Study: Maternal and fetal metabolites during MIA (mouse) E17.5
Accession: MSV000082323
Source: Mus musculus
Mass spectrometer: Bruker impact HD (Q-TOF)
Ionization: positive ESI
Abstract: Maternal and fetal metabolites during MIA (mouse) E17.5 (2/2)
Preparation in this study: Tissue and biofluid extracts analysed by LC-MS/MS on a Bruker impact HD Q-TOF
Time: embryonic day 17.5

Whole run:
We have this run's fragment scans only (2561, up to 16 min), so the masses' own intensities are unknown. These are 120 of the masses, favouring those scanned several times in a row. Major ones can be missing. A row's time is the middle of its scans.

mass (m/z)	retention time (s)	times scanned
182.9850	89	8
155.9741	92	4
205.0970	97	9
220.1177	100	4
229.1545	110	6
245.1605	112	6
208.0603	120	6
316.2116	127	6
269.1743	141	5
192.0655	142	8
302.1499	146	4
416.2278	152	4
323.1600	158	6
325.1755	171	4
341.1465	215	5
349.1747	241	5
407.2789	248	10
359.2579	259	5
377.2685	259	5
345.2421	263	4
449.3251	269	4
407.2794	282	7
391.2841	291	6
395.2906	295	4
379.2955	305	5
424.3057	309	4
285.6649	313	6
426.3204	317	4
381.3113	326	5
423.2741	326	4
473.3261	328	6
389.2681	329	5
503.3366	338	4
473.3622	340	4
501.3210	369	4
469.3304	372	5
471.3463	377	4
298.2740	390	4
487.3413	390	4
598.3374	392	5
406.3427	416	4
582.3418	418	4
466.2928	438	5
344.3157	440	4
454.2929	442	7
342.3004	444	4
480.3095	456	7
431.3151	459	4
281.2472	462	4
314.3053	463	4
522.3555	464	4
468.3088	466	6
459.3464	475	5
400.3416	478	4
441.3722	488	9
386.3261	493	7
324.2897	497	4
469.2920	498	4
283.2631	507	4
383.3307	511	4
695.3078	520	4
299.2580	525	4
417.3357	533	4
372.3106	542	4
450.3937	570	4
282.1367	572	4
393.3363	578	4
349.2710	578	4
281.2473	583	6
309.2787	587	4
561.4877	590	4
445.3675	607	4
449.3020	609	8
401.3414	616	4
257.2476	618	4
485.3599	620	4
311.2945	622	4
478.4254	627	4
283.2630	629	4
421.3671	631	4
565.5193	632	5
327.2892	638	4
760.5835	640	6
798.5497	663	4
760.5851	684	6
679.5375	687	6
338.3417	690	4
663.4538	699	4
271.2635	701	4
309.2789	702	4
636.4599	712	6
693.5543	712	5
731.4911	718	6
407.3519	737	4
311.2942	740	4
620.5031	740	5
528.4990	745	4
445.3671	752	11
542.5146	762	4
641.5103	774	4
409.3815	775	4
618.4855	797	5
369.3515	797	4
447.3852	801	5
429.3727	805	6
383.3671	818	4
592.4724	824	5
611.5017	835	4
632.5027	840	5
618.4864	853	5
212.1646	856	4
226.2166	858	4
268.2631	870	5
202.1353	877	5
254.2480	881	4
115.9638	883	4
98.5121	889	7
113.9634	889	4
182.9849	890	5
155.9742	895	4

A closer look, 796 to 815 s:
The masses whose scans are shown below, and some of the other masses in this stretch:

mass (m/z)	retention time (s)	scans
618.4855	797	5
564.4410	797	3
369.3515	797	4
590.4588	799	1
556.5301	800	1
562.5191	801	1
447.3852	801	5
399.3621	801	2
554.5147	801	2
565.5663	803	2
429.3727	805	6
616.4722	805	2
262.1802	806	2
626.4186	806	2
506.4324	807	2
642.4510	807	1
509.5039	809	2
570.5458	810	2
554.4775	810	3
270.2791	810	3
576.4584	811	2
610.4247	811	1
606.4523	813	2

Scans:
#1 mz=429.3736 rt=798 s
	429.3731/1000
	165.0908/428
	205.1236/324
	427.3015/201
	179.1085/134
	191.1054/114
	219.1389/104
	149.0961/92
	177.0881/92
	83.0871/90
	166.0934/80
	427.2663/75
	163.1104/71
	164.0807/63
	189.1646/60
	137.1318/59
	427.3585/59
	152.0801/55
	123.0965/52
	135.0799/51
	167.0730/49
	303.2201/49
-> Best ion formula, uncertain: C29H49O2+.

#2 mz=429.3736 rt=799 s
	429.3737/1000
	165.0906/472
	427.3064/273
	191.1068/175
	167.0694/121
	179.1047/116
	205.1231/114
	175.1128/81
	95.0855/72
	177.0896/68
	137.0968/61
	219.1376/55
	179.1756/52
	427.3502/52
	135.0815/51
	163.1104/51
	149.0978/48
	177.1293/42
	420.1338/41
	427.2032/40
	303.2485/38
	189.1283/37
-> Composition C29H49O2+; not identified further. This scan alone may not settle the call.

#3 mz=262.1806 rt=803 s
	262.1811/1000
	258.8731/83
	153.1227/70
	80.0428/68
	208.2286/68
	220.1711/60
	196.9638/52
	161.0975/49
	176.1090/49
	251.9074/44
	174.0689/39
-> Best ion formula, uncertain: C16H24NO2+. This scan alone may not settle the call.

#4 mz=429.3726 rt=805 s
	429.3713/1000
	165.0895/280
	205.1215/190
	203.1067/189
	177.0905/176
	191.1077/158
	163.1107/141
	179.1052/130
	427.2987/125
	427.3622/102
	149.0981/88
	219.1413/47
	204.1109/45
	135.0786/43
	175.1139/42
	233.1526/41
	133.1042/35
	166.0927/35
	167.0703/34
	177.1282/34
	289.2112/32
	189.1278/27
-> Composition C29H49O2+; not identified further. This scan alone may not settle the call.

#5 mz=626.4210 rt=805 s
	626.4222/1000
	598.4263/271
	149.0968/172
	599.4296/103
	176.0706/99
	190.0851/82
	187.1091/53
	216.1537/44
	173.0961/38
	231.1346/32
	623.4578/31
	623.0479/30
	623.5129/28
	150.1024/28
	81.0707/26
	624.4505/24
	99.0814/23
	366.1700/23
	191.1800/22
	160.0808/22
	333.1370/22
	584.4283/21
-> Mass differences fit CO to 598.4263.

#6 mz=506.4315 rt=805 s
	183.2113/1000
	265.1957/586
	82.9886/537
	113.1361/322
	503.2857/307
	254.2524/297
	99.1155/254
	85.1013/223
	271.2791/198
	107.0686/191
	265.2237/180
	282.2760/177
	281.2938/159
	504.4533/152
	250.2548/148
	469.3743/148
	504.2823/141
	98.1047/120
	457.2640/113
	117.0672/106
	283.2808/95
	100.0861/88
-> Low-mass fragments fit 85.1013 C6H13+.

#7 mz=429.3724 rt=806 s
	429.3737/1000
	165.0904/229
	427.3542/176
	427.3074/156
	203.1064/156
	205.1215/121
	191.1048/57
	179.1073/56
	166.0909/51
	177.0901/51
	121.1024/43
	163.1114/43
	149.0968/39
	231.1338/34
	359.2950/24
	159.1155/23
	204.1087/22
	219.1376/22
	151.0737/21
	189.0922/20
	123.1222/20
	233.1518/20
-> Composition C29H49O2+; not identified further. Likely class: Prenol lipids. This scan alone may not settle the call.
Peak assignments: 149.0968 = C10H13O+ | 163.1114 = C11H15O+ | 165.0904 = C10H13O2+ | 177.0901 = C11H13O2+ | 179.1073 = C11H15O2+ | 203.1064 = C13H15O2+ | 205.1215 = C13H17O2+ | 219.1376 = C14H19O2+ | 359.2950 = C24H39O2+ | 429.3737 = C29H49O2+ precursor

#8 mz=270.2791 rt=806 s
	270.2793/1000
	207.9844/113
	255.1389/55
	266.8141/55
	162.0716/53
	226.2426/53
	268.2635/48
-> Best ion formula, uncertain: C17H36NO+. This scan alone may not settle the call.

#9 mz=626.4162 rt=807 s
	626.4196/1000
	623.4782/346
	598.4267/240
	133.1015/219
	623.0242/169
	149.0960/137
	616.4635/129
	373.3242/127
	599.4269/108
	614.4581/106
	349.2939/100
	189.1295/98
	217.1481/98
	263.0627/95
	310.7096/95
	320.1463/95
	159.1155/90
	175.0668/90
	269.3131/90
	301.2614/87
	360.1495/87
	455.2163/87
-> Low-mass fragments fit 149.0960 C10H13O+, 133.1015 C10H13+.

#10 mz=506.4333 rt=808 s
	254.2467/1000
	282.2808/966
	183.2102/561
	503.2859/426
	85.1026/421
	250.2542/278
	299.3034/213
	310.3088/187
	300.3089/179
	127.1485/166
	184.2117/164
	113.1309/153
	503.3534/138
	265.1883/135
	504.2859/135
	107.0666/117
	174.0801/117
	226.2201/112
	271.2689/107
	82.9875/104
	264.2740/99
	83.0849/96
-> Low-mass fragments fit 127.1485 C9H19+, 83.0849 C6H11+.

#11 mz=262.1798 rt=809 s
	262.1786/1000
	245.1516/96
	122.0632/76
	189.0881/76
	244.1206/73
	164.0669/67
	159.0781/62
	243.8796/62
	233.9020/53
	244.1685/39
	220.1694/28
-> Best ion formula, uncertain: C16H24NO2+.

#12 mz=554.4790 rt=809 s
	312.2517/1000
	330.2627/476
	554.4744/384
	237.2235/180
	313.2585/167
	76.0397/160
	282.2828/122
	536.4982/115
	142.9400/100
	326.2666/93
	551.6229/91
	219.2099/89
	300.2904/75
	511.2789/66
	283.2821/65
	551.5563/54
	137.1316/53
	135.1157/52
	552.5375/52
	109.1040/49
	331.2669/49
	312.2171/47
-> Best ion formula, uncertain: C33H64NO5+. This scan alone may not settle the call.

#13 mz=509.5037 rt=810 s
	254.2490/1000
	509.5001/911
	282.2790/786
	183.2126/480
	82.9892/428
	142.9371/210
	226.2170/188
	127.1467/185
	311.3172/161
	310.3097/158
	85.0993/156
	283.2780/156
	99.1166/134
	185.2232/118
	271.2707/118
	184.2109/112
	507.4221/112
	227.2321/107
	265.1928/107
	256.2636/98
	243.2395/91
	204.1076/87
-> Low-mass fragments fit 99.1166 C7H15+.

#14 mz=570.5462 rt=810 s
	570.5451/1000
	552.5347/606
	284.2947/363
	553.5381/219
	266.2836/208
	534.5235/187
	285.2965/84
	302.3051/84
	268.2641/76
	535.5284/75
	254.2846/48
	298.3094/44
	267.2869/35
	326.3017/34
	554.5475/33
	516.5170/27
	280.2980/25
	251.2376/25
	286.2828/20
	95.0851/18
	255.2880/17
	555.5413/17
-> Tentatively the lipid Cer 35:0;O3 (C35H71NO4, [M+H]+).
Peak assignments: 251.2376 = C17H31O+ | 254.2846 = C17H36N+ | 266.2836 = C18H36N+ | 268.2641 = C17H34NO+ | 284.2947 = C18H38NO+ | 298.3094 = C19H40NO+ | 302.3051 = C18H40NO2+ | 534.5235 = C35H68NO2+ | 552.5347 = C35H70NO3+ | 570.5451 = C35H72NO4+ precursor

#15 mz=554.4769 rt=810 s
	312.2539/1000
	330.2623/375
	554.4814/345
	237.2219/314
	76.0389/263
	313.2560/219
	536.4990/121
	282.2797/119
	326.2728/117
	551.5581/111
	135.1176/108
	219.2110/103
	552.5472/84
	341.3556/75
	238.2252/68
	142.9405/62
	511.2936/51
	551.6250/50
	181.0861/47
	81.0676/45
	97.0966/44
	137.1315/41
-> Likely formula C33H63NO5 ([M+H]+, ion C33H64NO5+). This scan alone may not settle the call.
Peak assignments: 76.0389 = C2H6NO2+ | 135.1176 = C10H15+ | 137.1315 = C10H17+ | 181.0861 = C10H13O3+ | 219.2110 = C16H27+ | 237.2219 = C16H29O+ | 282.2797 = C18H36NO+ | 312.2539 = C18H34NO3+ | 554.4814 = C33H64NO5+ precursor
Candidates for C33H63NO5 [M+H]+, with the chance of each: Topostin B-553, CCCCCCCCCCCCCC(CC(=O)NCC(=O)O)OC(=O)CCCCCCCCCCCC(C)C (0.21) | CC(C)CCCCCCCCCCCC(=O)OC(CCCCCCCCCCC(C)C)CC(=O)NCC(=O)O (0.03) | 2-(9-tetradecanoyloxyheptadecanoylamino)acetic acid, CCCCCCCCCCCCCC(=O)OC(CCCCCCCC)CCCCCCCC(=O)NCC(=O)O (0.03) | 5-oxo-2-(tetradecanoylamino)-5-tetradecoxypentanoic acid, CCCCCCCCCCCCCCOC(=O)CCC(NC(=O)CCCCCCCCCCCCC)C(=O)O (0.03) | not listed (0.70)

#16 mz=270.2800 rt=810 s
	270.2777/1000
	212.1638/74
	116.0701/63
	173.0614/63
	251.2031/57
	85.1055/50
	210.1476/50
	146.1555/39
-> Best ion formula, uncertain: C17H36NO+. This scan alone may not settle the call.

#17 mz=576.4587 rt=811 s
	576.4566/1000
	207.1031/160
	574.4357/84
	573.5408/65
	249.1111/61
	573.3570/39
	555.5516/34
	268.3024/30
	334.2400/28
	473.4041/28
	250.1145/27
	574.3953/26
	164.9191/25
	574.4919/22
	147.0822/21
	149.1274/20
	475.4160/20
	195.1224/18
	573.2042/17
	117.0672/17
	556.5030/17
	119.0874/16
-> Appears at about the same time as scan 15, and the two masses fit one molecule, C33H63NO5, as [M+H]+ there and [M+Na]+ here. So this ion is probably C33H63NNaO5+.

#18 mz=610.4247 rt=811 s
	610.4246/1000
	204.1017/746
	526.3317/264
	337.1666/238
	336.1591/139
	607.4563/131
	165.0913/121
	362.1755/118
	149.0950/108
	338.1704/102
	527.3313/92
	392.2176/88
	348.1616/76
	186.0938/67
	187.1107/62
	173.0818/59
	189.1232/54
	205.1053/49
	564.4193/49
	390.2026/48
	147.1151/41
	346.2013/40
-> Low-mass fragments fit 173.0818 C9H9N4+, 165.0913 C10H13O2+.

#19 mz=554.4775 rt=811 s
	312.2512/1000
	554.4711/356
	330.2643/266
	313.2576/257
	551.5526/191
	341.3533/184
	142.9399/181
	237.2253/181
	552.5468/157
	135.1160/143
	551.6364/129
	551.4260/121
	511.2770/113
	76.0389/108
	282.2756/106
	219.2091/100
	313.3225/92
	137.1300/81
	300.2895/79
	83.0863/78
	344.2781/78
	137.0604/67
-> Likely formula C33H63NO5 ([M+H]+, ion C33H64NO5+).

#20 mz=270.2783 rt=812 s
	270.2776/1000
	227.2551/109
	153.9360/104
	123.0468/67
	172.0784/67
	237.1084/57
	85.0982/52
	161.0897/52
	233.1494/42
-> Best ion formula, uncertain: C17H36NO+. This scan alone may not settle the call.

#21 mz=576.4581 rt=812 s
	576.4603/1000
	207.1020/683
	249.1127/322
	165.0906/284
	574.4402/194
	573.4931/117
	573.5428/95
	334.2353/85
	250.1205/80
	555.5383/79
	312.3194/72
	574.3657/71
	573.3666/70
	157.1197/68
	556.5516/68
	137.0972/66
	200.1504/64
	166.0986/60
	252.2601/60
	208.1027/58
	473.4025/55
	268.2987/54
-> Elutes with scan 15, and the two masses fit one molecule, C33H63NO5, as [M+H]+ there and [M+Na]+ here. That would make the ion C33H63NNaO5+.

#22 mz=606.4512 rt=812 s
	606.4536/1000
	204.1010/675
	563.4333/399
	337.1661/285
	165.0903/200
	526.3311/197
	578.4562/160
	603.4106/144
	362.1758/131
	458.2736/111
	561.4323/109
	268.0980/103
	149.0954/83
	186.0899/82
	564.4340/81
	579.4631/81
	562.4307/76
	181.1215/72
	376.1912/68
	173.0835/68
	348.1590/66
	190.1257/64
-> Mass differences fit CO to 578.4562.

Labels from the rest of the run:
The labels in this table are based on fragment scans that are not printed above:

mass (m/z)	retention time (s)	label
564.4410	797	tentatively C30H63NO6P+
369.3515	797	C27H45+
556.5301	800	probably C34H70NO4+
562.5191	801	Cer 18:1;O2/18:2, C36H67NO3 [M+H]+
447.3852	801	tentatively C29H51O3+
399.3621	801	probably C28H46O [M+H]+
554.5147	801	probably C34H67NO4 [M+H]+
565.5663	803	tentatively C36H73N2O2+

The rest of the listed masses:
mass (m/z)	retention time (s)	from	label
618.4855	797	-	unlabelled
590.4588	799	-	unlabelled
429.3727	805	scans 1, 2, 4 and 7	tentatively C29H49O2+
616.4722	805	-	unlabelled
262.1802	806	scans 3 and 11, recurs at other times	tentatively C16H24NO2+ (perhaps background, or a peak's tail)
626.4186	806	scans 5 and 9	unlabelled
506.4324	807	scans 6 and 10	unlabelled
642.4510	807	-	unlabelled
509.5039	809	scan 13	unlabelled
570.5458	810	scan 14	tentatively Cer 35:0;O3, C35H71NO4 [M+H]+
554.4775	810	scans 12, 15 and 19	probably C33H63NO5 [M+H]+
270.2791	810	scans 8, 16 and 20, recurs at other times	tentatively C17H36NO+ (perhaps background, or a peak's tail)
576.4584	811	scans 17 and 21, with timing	probably [M+Na]+ of the molecule that gives 554.4775 (C33H63NO5)
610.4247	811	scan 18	unlabelled
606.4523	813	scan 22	unlabelled

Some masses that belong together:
- At 810 s, 2 masses probably come from one molecule, C33H63NO5: 554.4775 [M+H]+ and 576.4584 [M+Na]+.